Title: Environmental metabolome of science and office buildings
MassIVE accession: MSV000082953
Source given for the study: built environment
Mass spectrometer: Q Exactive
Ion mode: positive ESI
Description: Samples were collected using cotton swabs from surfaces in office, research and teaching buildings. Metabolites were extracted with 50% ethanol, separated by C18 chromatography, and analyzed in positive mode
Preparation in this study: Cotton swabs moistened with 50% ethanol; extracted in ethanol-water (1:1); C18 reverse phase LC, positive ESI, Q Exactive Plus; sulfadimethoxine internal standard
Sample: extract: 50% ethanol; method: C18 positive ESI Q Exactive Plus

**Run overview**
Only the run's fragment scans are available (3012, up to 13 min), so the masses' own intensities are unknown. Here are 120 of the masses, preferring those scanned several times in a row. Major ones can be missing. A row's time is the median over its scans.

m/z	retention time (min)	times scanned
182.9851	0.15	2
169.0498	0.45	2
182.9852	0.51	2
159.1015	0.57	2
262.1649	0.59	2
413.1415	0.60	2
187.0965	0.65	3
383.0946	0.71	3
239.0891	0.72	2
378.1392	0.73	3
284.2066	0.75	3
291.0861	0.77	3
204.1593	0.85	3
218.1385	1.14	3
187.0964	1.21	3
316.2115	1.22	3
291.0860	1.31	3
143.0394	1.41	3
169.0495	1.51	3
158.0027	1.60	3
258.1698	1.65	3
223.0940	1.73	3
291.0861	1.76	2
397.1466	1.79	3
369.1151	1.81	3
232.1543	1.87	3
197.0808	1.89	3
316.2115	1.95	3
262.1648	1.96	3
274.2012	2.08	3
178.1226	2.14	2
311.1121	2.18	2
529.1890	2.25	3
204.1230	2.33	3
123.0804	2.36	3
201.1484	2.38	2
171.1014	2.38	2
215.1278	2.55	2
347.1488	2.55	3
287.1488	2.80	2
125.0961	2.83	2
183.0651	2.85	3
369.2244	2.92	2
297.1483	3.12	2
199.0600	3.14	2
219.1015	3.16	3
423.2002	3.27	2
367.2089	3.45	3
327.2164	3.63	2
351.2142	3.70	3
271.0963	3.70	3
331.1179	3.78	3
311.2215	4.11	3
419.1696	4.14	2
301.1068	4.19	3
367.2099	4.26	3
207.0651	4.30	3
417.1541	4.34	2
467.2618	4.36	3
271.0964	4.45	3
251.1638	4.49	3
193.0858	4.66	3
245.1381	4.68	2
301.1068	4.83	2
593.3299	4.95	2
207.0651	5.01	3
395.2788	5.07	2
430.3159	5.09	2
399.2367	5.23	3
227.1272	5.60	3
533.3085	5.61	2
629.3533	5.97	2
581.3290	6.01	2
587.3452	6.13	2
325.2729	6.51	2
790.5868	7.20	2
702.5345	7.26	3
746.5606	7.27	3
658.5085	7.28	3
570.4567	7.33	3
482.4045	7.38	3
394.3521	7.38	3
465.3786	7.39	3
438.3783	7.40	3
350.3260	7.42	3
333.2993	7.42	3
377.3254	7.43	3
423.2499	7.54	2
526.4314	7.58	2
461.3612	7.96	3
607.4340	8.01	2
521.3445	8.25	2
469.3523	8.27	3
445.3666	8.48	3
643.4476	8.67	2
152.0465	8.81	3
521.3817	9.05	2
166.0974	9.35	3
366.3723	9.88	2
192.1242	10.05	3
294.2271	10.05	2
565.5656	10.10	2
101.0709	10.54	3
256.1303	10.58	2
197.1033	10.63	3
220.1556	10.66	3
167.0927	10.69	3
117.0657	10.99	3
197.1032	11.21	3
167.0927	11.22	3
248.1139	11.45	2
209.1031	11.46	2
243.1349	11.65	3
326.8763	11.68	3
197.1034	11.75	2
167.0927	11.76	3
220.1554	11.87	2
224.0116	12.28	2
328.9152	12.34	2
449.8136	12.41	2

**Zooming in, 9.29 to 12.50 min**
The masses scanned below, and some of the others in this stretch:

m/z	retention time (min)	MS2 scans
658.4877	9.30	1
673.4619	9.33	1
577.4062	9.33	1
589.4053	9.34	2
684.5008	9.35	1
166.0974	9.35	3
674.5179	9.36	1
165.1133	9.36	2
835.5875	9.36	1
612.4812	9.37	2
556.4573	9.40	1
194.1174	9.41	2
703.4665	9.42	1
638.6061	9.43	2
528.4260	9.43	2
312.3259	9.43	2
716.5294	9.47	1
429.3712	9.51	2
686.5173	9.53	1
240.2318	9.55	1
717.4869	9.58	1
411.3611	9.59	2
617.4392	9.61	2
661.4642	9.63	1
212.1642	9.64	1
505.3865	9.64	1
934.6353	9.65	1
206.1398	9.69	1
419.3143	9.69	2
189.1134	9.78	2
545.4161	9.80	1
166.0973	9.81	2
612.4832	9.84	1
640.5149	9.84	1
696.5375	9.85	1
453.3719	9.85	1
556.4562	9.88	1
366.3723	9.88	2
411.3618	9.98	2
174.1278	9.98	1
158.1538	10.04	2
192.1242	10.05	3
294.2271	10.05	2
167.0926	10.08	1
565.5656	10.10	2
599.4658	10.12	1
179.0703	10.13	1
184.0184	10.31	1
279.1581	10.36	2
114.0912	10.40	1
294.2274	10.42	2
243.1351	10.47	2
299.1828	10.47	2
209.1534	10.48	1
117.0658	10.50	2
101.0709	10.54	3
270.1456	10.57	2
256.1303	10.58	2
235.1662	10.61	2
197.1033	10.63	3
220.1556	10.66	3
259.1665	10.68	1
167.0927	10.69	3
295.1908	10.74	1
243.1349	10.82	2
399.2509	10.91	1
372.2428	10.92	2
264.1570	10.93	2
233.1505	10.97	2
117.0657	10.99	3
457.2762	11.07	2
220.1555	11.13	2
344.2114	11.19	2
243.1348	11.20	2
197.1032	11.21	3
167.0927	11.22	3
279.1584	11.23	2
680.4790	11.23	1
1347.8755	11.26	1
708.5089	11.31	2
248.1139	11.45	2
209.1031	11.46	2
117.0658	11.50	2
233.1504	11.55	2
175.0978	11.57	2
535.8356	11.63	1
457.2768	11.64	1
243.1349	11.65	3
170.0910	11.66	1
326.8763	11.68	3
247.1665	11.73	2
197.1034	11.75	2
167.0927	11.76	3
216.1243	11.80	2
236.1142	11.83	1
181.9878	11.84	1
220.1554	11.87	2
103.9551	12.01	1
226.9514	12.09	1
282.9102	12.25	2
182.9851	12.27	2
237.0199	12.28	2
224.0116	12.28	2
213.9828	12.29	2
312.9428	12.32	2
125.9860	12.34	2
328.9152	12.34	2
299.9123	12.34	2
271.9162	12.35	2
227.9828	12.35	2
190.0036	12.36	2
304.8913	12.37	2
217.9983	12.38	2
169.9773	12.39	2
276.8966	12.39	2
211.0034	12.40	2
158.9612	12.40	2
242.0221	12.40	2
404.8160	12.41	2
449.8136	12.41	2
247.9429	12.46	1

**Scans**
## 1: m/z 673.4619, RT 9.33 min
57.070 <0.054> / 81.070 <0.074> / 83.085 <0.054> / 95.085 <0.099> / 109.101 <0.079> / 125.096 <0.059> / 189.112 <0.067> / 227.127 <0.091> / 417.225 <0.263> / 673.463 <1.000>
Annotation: Small ions: 109.101 C8H13+, 95.085 C7H11+, 83.085 C6H11+, 81.070 C6H9+, 57.070 C4H9+.

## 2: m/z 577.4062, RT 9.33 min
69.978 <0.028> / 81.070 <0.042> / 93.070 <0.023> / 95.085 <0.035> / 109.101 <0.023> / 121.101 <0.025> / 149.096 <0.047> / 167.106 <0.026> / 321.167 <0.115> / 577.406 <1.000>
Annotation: Best ion formula, uncertain: C32H58NaO7+.
Annotated peaks:
  577.406 = precursor
  321.167 = C16H26NaO5+
  167.106 = C10H15O2+
  149.096 = C10H13O+
  109.101 = C8H13+
  95.085 = C7H11+
  93.070 = C7H9+
  81.070 = C6H9+

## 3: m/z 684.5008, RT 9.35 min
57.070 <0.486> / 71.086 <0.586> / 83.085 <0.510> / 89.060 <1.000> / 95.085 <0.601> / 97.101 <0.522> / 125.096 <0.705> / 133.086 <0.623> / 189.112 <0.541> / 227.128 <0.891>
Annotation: Small ions: 133.086 C6H13O3+, 97.101 C7H13+, 95.085 C7H11+, 89.060 C4H9O2+, 83.085 C6H11+, 71.086 C5H11+, 57.070 C4H9+. Commonly read as 133.086 (polyethylene glycol unit), 89.060 (polyethylene glycol unit), though other structures fit.

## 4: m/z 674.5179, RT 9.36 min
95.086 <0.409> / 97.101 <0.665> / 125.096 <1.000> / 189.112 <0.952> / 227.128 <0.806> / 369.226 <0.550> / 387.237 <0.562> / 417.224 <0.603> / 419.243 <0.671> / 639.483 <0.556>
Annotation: Best ion formula, uncertain: C37H72NO9+.
Annotated peaks:
  639.483 = C37H67O8+ (H2O + NH3 lost)
  387.237 = C20H35O7+
  369.226 = C20H33O6+
  227.128 = C12H19O4+
  189.112 = C9H17O4+
  97.101 = C7H13+
  95.086 = C7H11+

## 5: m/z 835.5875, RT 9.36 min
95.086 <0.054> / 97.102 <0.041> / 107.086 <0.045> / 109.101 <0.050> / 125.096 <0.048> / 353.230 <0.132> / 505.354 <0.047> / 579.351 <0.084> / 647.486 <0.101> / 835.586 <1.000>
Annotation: Best ion formula, uncertain: C46H84NaO11+. Another ion of the same compound would help confirm this.
Annotated peaks:
  835.586 = precursor
  579.351 = C30H52NaO9+
  353.230 = C18H34NaO5+
  109.101 = C8H13+
  107.086 = C8H11+
  97.102 = C7H13+
  95.086 = C7H11+

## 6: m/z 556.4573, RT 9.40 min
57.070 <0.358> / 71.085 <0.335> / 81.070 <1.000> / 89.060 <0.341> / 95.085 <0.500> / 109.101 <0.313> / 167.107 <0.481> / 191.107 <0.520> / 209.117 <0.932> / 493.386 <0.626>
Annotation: Small ions: 109.101 C8H13+, 95.085 C7H11+, 89.060 C4H9O2+, 81.070 C6H9+, 71.085 C5H11+, 57.070 C4H9+. Commonly read as 89.060 (polyethylene glycol unit), though other structures fit.

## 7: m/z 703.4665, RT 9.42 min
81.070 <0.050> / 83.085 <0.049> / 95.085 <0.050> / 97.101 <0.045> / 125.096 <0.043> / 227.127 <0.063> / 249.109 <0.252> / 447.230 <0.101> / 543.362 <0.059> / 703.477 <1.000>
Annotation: Small ions: 97.101 C7H13+, 95.085 C7H11+, 83.085 C6H11+, 81.070 C6H9+.

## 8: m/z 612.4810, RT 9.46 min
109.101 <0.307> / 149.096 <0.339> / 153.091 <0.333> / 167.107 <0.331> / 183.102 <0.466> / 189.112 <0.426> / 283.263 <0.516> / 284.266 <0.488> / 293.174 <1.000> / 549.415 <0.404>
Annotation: C35H66NO7+; most likely C35H62O7 as [M+NH4]+. No structure assigned.
Annotated peaks:
  549.415 = C33H57O6+
  293.174 = C17H25O4+
  283.263 = C18H35O2+
  189.112 = C9H17O4+
  183.102 = C10H15O3+
  167.107 = C10H15O2+
  153.091 = C9H13O2+
  149.096 = C10H13O+
  109.101 = C8H13+

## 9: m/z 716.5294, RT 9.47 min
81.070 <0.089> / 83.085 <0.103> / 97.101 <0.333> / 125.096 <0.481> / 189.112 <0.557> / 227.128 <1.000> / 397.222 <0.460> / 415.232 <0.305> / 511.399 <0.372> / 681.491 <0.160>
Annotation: Best ion formula, uncertain: C39H74NO10+.
Annotated peaks:
  681.491 = C39H69O9+ (H2O + NH3 lost)
  511.399 = C30H55O6+
  415.232 = C21H35O8+
  227.128 = C12H19O4+
  189.112 = C9H17O4+
  97.101 = C7H13+
  83.085 = C6H11+
  81.070 = C6H9+

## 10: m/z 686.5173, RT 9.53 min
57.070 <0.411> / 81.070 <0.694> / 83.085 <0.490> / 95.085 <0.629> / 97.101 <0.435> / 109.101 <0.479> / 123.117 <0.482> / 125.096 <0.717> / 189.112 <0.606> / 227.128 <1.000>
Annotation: Best ion formula, uncertain: C38H72NO9+.
Annotated peaks:
  227.128 = C12H19O4+
  189.112 = C9H17O4+
  123.117 = C9H15+
  109.101 = C8H13+
  97.101 = C7H13+
  95.085 = C7H11+
  83.085 = C6H11+
  81.070 = C6H9+
  57.070 = C4H9+

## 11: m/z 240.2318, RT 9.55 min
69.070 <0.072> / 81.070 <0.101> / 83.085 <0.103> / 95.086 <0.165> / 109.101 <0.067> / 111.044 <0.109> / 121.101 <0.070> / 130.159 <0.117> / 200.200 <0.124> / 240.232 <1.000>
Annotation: Best ion formula, uncertain: C15H30NO+.
Annotated peaks:
  240.232 = precursor
  200.200 = C12H26NO+ (C3H4 lost)
  130.159 = C8H20N+ (C7H10O lost)
  109.101 = C8H13+ (C7H17NO lost)
  95.086 = C7H11+ (C8H19NO lost)
  83.085 = C6H11+ (C9H19NO lost)
  81.070 = C6H9+ (C9H21NO lost)
  69.070 = C5H9+ (C10H21NO lost)

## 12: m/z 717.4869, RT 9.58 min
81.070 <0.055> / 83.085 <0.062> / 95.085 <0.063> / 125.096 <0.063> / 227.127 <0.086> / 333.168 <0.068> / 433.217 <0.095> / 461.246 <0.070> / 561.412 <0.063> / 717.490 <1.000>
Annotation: Small ions: 95.085 C7H11+, 83.085 C6H11+, 81.070 C6H9+.

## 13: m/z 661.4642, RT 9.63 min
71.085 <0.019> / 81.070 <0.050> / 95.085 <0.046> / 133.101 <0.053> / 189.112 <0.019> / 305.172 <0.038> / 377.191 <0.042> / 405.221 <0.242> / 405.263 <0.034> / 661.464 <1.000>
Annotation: Best ion formula, uncertain: C37H66NaO8+.

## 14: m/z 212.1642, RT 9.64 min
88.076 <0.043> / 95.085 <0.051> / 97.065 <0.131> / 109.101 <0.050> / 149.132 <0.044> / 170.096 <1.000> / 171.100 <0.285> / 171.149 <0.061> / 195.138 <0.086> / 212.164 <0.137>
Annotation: Best ion formula, uncertain: C12H22NO2+. Much of the strong signal is not assigned to this ion.

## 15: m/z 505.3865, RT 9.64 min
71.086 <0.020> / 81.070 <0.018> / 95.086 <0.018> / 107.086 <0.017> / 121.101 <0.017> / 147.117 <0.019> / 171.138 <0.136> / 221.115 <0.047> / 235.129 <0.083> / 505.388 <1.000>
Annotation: Small ions: 171.138 C10H19O2+, 147.117 C11H15+, 107.086 C8H11+, 95.086 C7H11+, 81.070 C6H9+, 71.086 C5H11+.

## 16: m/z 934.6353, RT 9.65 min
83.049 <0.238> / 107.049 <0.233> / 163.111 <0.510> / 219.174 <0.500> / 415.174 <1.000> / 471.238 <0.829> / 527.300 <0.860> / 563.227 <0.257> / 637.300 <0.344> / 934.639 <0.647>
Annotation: Likely CC(C)(C)c1cc(CCC(=O)OCC(CO)(COC(=O)CCc2cc(C(C)(C)C)c(O)c(C(C)(C)C)c2)COC(=O)CCc2cc(C(C)(C)C)c(O)c(C(C)(C)C)c2)cc(C(C)(C)C)c1O (C56H84O10, [M+NH4]+).
Annotated peaks:
  934.639 = precursor
  637.300 = C36H45O10+
  527.300 = C31H43O7+
  471.238 = C27H35O7+
  415.174 = C23H27O7+
  219.174 = C15H23O+ from *Cc1cc(C(C)(C)C)c(O)c(C(C)(C)C)c1
  163.111 = C11H15O+
  107.049 = C7H7O+ hydroxybenzyl
  83.049 = C5H7O+
Chance of each structure for C56H84O10 [M+NH4]+:
  CC(C)(C)c1cc(CCC(=O)OCC(CO)(COC(=O)CCc2cc(C(C)(C)C)c(O)c(C(C)(C)C)c2)COC(=O)CCc2cc(C(C)(C)C)c(O)c(C(C)(C)C)c2)cc(C(C)(C)C)c1O, p=0.74
  other, p=0.26

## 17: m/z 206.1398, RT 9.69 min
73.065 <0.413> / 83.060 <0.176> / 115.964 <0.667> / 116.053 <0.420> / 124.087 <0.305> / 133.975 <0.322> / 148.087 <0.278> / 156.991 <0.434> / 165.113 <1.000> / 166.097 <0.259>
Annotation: The ion is C10H16N5+. A better scan would help confirm this. Much of the strong signal is not assigned to this ion.

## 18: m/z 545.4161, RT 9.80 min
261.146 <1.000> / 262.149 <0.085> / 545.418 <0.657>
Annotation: Best ion formula, uncertain: C32H58NaO5+. A better scan would help confirm this.
Annotated peaks:
  545.418 = precursor
  261.146 = C14H22NaO3+

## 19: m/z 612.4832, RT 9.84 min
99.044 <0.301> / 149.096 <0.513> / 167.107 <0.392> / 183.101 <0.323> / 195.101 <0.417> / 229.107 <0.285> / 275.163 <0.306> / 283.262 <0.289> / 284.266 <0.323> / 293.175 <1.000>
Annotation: Best ion formula, uncertain: C35H66NO7+.
Annotated peaks:
  293.175 = C17H25O4+
  283.262 = C18H35O2+
  275.163 = C17H23O3+
  229.107 = C11H17O5+
  195.101 = C11H15O3+
  183.101 = C10H15O3+
  167.107 = C10H15O2+
  149.096 = C10H13O+
  99.044 = C5H7O2+

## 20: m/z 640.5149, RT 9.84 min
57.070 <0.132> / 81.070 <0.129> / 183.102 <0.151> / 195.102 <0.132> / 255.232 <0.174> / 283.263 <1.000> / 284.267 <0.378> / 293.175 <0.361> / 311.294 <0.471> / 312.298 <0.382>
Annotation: C37H70NO7+; most likely C37H66O7 as [M+NH4]+. No structure assigned.
Annotated peaks:
  311.294 = C20H39O2+
  293.175 = C17H25O4+
  283.263 = C18H35O2+
  255.232 = C16H31O2+
  195.102 = C11H15O3+
  183.102 = C10H15O3+
  81.070 = C6H9+
  57.070 = C4H9+

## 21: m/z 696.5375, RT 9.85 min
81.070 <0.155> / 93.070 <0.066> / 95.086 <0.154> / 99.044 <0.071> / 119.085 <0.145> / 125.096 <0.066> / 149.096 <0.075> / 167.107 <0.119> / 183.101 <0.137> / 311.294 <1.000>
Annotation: Candidate ion formulas, none certain: C38H75NNaO8+ 0.13. Small ions: 167.107 C10H15O2+, 149.096 C10H13O+, 119.085 C9H11+, 99.044 C5H7O2+, 95.086 C7H11+, 93.070 C7H9+, 81.070 C6H9+.

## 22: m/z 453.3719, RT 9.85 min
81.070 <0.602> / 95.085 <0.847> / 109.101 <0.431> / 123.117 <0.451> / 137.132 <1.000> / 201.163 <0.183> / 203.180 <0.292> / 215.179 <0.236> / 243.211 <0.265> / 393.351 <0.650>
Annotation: The ion is C31H49O2+.
Annotated peaks:
  393.351 = C29H45+ (C2H4O2 lost)
  243.211 = C18H27+
  215.179 = C16H23+
  203.180 = C15H23+
  201.163 = C15H21+
  137.132 = C10H17+
  123.117 = C9H15+
  109.101 = C8H13+
  95.085 = C7H11+
  81.070 = C6H9+

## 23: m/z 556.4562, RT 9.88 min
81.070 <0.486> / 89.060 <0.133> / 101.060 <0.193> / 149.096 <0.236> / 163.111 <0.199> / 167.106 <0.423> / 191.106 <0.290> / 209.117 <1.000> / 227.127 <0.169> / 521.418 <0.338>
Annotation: C32H62NO6+; most likely C32H58O6 as [M+NH4]+. No structure assigned.
Annotated peaks:
  227.127 = C12H19O4+
  209.117 = C12H17O3+
  191.106 = C12H15O2+
  167.106 = C10H15O2+
  163.111 = C11H15O+
  149.096 = C10H13O+
  101.060 = C5H9O2+
  81.070 = C6H9+

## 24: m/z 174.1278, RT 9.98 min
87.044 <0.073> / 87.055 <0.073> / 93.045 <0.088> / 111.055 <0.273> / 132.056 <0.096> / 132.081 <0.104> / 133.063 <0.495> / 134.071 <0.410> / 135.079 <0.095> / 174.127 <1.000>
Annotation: Best ion formula, uncertain: C12H16N+.

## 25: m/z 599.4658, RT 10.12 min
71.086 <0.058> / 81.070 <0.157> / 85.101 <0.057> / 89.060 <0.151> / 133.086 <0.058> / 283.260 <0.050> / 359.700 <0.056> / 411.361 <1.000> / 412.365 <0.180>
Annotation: C38H63O5+; most likely C38H62O5 as [M+H]+. No structure assigned. Class: Steroids and steroid derivatives.
Annotated peaks:
  411.361 = C29H47O+ (C9H16O4 lost)
  85.101 = C6H13+
  81.070 = C6H9+
  71.086 = C5H11+
Chance of each structure for C38H62O5 [M+H]+:
  CCC(CCC(C)C1CCC2C3C(=O)C=C4CC(OC(=O)CCCCCCCC(=O)O)CCC4(C)C3CCC12C)C(C)C (in silico), p=0.13
  CCCCCCCCCCCCC=CC12C(=O)OC3(C)OC4(C)OC(=O)C(=CC1CCCCCCCCCCCC)C4C32, p=0.06
  other, p=0.81

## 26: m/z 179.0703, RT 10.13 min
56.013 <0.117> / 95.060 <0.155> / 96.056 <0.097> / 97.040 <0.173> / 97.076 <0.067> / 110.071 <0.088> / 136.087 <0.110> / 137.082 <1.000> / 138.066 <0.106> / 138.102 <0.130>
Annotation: Best ion formula, uncertain: C10H11O3+. This spectrum alone may not be enough to confirm it. Much of the strong signal is not assigned to this ion.

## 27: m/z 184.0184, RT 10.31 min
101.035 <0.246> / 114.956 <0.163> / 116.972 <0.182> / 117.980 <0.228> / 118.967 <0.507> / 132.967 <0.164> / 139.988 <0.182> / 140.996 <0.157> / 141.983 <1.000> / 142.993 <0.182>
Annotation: Likely inorganic or metal-containing ion. A better scan would help confirm this.

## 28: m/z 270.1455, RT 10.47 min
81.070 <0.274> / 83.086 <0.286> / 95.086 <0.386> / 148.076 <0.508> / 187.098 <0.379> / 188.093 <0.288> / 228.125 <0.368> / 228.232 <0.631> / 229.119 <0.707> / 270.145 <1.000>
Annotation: Small ions: 95.086 C7H11+, 83.086 C6H11+, 81.070 C6H9+.

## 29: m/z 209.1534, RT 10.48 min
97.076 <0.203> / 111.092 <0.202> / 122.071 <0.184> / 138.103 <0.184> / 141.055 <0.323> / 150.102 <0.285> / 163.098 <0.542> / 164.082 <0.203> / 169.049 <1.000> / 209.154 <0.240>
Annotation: Small ions: 150.102 C8H12N3+, 138.103 C7H12N3+.

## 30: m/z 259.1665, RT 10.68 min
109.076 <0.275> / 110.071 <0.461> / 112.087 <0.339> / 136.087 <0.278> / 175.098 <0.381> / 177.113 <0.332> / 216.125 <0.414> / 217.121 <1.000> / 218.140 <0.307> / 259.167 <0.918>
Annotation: Best ion formula, uncertain: C13H19N6+. Another ion of the same compound would help confirm this.
Annotated peaks:
  259.167 = precursor
  218.140 = C11H16N5+ (C2H3N lost)
  216.125 = C11H14N5+ (C2H5N lost)
  175.098 = C9H11N4+ (C4H8N2 lost)
  136.087 = C7H10N3+ (C6H9N3 lost)
  112.087 = C5H10N3+ (C8H9N3 lost)
  110.071 = C5H8N3+ (C8H11N3 lost)
  109.076 = C6H9N2+ (C7H10N4 lost)

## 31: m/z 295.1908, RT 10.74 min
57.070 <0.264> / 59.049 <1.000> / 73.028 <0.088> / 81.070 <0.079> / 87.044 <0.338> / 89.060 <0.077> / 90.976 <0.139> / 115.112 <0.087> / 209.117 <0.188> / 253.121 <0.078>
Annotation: Best ion formula, uncertain: C17H27O4+.
Annotated peaks:
  209.117 = C12H17O3+ (C5H10O lost)
  115.112 = C7H15O+ (C10H12O3 lost)
  87.044 = C4H7O2+
  81.070 = C6H9+
  73.028 = C3H5O2+
  59.049 = C3H7O+
  57.070 = C4H9+

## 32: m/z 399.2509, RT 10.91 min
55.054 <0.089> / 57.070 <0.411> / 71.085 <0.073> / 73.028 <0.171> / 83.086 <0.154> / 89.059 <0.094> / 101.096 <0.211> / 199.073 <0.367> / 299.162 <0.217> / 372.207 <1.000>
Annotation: Tri(butoxyethyl)phosphate, CCCCOCCOP(=O)(OCCOCCCC)OCCOCCCC; C18H39O7P, [M+H]+. No standard was run. Class: Organic phosphoric acids and derivatives.
Annotated peaks:
  299.162 = C12H28O6P+ from *OP(=O)(OCCOCCCC)OCCOCCCC
  199.073 = C6H16O5P+
  101.096 = C6H13O+ from *CCOCCCC
  89.059 = C4H9O2+
  83.086 = C6H11+
  73.028 = C3H5O2+
  71.085 = C5H11+
  57.070 = C4H9+ from *CCCC
  55.054 = C4H7+
Chance of each structure for C18H39O7P [M+H]+:
  Tri(butoxyethyl)phosphate, CCCCOCCOP(=O)(OCCOCCCC)OCCOCCCC, p=0.93
  other, p=0.07

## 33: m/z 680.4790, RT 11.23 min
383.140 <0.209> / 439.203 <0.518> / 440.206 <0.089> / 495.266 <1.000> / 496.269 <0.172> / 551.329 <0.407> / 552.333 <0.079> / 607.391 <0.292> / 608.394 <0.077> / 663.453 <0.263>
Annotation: Likely Tris(2,4-di-tert-butylphenyl)phosphate, CC(C)(C)c1ccc(OP(=O)(Oc2ccc(C(C)(C)C)cc2C(C)(C)C)Oc2ccc(C(C)(C)C)cc2C(C)(C)C)c(C(C)(C)C)c1 (C42H63O4P, [M+NH4]+). Class: Organic phosphoric acids and derivatives.
Annotated peaks:
  663.453 = C42H64O4P+ (NH3 lost)
  607.391 = C38H56O4P+ (C4H11N lost)
  551.329 = C34H48O4P+ (C8H19N lost)
  495.266 = C30H40O4P+ (C12H27N lost)
  439.203 = C26H32O4P+
  383.140 = C22H24O4P+
Chance of each structure for C42H63O4P [M+NH4]+:
  Tris(2,4-di-tert-butylphenyl)phosphate, CC(C)(C)c1ccc(OP(=O)(Oc2ccc(C(C)(C)C)cc2C(C)(C)C)Oc2ccc(C(C)(C)C)cc2C(C)(C)C)c(C(C)(C)C)c1, p=0.86
  other, p=0.14

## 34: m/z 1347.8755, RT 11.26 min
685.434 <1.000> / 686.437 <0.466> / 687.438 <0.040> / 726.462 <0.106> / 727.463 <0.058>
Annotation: Appears at about the same time as scan 33, and together they fit one molecule, C42H63O4P, as [M+NH4]+ there and [2M+Na]+ here. The ion is then C84H126NaO8P2+.

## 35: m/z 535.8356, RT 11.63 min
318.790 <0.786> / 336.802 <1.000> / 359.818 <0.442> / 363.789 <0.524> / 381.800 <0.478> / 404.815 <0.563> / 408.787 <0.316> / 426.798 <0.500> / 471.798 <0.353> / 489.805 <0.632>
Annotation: Likely inorganic or metal-containing ion.

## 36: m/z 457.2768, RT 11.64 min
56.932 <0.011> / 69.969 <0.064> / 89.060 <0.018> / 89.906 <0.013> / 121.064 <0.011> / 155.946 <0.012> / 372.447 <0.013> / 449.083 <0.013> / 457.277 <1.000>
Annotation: Small ions: 121.064 C8H9O+, 89.060 C4H9O2+. Commonly read as 89.060 (polyethylene glycol unit), though other structures fit.

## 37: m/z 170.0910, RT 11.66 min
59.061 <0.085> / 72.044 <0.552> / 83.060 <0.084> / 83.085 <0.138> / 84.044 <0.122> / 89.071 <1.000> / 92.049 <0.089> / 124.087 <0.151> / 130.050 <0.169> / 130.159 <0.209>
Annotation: Small ions: 124.087 C6H10N3+, 92.049 C6H6N+, 89.071 C3H9N2O+, 84.044 C4H6NO+, 83.060 C4H7N2+, 72.044 C3H6NO+, 59.061 C2H7N2+.

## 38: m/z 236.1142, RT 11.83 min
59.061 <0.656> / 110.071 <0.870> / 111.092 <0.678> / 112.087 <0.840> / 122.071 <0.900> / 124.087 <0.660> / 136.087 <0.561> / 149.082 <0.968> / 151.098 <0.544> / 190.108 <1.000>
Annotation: Candidate ion formulas, none certain: C10H14N5O2+ 0.87. If C10H14N5O2+: fragments: 190.108 C9H12N5+, 151.098 C7H11N4+, 149.082 C7H9N4+, 136.087 C7H10N3+, 124.087 C6H10N3+, 122.071 C6H8N3+, 112.087 C5H10N3+, 111.092 C6H11N2+, 110.071 C5H8N3+, 59.061 C2H7N2+. Mass differences fit CH2O2 to 190.108.

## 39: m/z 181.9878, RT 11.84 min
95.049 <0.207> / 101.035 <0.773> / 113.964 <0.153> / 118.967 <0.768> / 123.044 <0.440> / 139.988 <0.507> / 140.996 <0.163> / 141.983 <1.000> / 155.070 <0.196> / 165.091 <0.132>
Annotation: Not annotated.

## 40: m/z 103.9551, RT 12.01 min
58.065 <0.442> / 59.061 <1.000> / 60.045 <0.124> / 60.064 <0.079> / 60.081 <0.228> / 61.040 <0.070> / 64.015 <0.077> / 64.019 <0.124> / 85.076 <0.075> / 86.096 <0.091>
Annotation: Unknown.

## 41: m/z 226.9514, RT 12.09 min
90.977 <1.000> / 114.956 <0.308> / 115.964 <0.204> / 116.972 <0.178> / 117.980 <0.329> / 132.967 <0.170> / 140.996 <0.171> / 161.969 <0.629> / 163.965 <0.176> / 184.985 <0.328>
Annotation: Likely salt cluster ion.

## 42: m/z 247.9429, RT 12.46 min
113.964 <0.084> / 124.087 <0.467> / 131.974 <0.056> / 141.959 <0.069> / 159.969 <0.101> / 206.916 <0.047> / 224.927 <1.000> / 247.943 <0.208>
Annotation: Likely inorganic or metal-containing ion.

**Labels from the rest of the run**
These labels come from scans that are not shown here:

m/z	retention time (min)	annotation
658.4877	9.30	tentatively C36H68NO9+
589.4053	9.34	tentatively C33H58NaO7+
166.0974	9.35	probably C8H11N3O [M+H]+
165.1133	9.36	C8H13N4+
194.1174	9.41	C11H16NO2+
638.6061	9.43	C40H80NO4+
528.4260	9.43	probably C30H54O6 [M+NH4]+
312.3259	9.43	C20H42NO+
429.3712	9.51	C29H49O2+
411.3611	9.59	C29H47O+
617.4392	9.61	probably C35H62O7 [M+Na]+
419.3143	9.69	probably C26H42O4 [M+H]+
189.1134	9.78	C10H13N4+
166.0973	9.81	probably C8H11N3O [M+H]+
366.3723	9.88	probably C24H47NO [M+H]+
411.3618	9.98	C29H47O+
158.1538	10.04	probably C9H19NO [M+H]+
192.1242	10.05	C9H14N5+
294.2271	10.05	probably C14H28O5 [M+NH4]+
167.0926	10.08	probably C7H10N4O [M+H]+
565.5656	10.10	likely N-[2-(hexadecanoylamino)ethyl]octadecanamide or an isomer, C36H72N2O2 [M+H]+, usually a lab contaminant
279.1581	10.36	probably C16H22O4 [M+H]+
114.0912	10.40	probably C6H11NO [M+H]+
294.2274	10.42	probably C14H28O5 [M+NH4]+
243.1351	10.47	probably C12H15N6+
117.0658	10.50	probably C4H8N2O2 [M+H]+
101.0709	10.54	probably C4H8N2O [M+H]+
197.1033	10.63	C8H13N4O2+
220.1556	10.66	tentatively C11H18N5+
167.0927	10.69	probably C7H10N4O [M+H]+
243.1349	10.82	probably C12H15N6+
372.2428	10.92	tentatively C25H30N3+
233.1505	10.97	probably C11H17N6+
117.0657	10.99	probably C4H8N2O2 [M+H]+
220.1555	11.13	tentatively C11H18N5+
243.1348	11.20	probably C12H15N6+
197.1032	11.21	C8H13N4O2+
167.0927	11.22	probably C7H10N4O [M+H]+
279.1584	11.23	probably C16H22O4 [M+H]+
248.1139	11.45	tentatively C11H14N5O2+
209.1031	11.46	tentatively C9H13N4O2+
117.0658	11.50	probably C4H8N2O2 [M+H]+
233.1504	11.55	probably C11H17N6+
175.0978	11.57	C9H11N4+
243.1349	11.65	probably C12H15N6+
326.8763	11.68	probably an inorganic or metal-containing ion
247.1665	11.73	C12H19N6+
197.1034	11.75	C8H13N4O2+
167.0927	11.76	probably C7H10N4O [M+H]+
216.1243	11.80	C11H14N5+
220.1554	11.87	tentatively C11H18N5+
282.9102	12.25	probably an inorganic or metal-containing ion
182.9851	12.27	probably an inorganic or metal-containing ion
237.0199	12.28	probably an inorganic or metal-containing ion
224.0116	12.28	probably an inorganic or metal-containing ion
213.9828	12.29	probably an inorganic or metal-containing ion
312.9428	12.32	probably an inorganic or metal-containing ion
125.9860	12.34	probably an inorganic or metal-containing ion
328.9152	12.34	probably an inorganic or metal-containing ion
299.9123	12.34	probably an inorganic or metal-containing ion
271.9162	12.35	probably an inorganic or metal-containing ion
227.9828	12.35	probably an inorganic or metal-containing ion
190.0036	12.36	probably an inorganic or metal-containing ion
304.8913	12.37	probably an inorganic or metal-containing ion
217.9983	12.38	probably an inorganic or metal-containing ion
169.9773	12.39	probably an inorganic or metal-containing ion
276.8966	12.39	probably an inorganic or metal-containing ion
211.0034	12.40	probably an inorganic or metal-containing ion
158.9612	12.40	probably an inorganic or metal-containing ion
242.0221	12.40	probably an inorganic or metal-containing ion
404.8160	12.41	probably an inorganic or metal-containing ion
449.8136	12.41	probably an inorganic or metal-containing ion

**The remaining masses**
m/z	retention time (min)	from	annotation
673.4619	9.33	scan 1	unlabelled
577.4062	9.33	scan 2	tentatively C32H58NaO7+
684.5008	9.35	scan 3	unlabelled
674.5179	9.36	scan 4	tentatively C37H72NO9+
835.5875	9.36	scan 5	tentatively C46H84NaO11+
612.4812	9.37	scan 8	probably C35H62O7 [M+NH4]+
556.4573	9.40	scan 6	unlabelled
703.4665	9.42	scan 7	unlabelled
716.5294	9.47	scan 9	tentatively C39H74NO10+
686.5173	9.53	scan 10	tentatively C38H72NO9+
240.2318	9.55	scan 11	tentatively C15H30NO+
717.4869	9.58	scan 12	unlabelled
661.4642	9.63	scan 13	tentatively C37H66NaO8+
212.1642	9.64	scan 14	tentatively C12H22NO2+ (the spectrum may be mixed)
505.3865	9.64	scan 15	unlabelled
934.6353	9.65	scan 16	likely CC(C)(C)c1cc(CCC(=O)OCC(CO)(COC(=O)CCc2cc(C(C)(C)C)c(O)c(C(C)(C)C)c2)COC(=O)CCc2cc(C(C)(C)C)c(O)c(C(C)(C)C)c2)cc(C(C)(C)C)c1O, C56H84O10 [M+NH4]+, usually a lab contaminant
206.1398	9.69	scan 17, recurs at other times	probably C10H16N5+ (the spectrum may be mixed) (perhaps background, or a peak's tail)
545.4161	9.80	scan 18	tentatively C32H58NaO5+
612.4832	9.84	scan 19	tentatively C35H66NO7+
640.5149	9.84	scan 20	probably C37H66O7 [M+NH4]+
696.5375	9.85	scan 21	unlabelled
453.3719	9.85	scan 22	C31H49O2+
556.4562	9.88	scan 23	probably C32H58O6 [M+NH4]+
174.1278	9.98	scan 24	tentatively C12H16N+
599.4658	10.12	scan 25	probably C38H62O5 [M+H]+
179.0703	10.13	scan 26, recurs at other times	tentatively C10H11O3+ (the spectrum may be mixed) (perhaps background, or a peak's tail)
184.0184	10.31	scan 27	probably an inorganic or metal-containing ion
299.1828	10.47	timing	probably [M+Na]+ of the molecule that gives 294.2274 (C14H28O5)
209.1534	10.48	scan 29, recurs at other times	unlabelled (perhaps background, or a peak's tail)
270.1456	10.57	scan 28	unlabelled
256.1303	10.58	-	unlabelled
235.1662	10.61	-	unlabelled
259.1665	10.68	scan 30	tentatively C13H19N6+
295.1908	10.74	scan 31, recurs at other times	tentatively C17H27O4+ (perhaps background, or a peak's tail)
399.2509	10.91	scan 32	Tri(butoxyethyl)phosphate, C18H39O7P [M+H]+, usually a lab contaminant
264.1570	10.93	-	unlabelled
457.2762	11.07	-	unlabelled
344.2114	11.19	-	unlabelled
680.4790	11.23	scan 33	likely Tris(2,4-di-tert-butylphenyl)phosphate, C42H63O4P [M+NH4]+, usually a lab contaminant
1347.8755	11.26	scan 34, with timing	probably [2M+Na]+ of the molecule that gives 680.4790 (likely Tris(2,4-di-tert-butylphenyl)phosphate), usually a lab contaminant
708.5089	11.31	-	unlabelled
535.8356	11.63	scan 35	probably an inorganic or metal-containing ion
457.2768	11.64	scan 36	unlabelled
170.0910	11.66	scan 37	unlabelled
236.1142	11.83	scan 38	unlabelled
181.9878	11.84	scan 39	unlabelled
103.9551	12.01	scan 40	unlabelled
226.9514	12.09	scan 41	probably a salt cluster ion
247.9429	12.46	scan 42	probably an inorganic or metal-containing ion

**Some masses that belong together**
- At 10.42 min, 2 masses probably come from one molecule, C14H28O5: 294.2274 [M+NH4]+ and 299.1828 [M+Na]+.
- At 11.23 min, 2 masses probably come from one molecule, likely Tris(2,4-di-tert-butylphenyl)phosphate (C42H63O4P), usually a lab contaminant: 680.4790 [M+NH4]+ and 1347.8755 [2M+Na]+.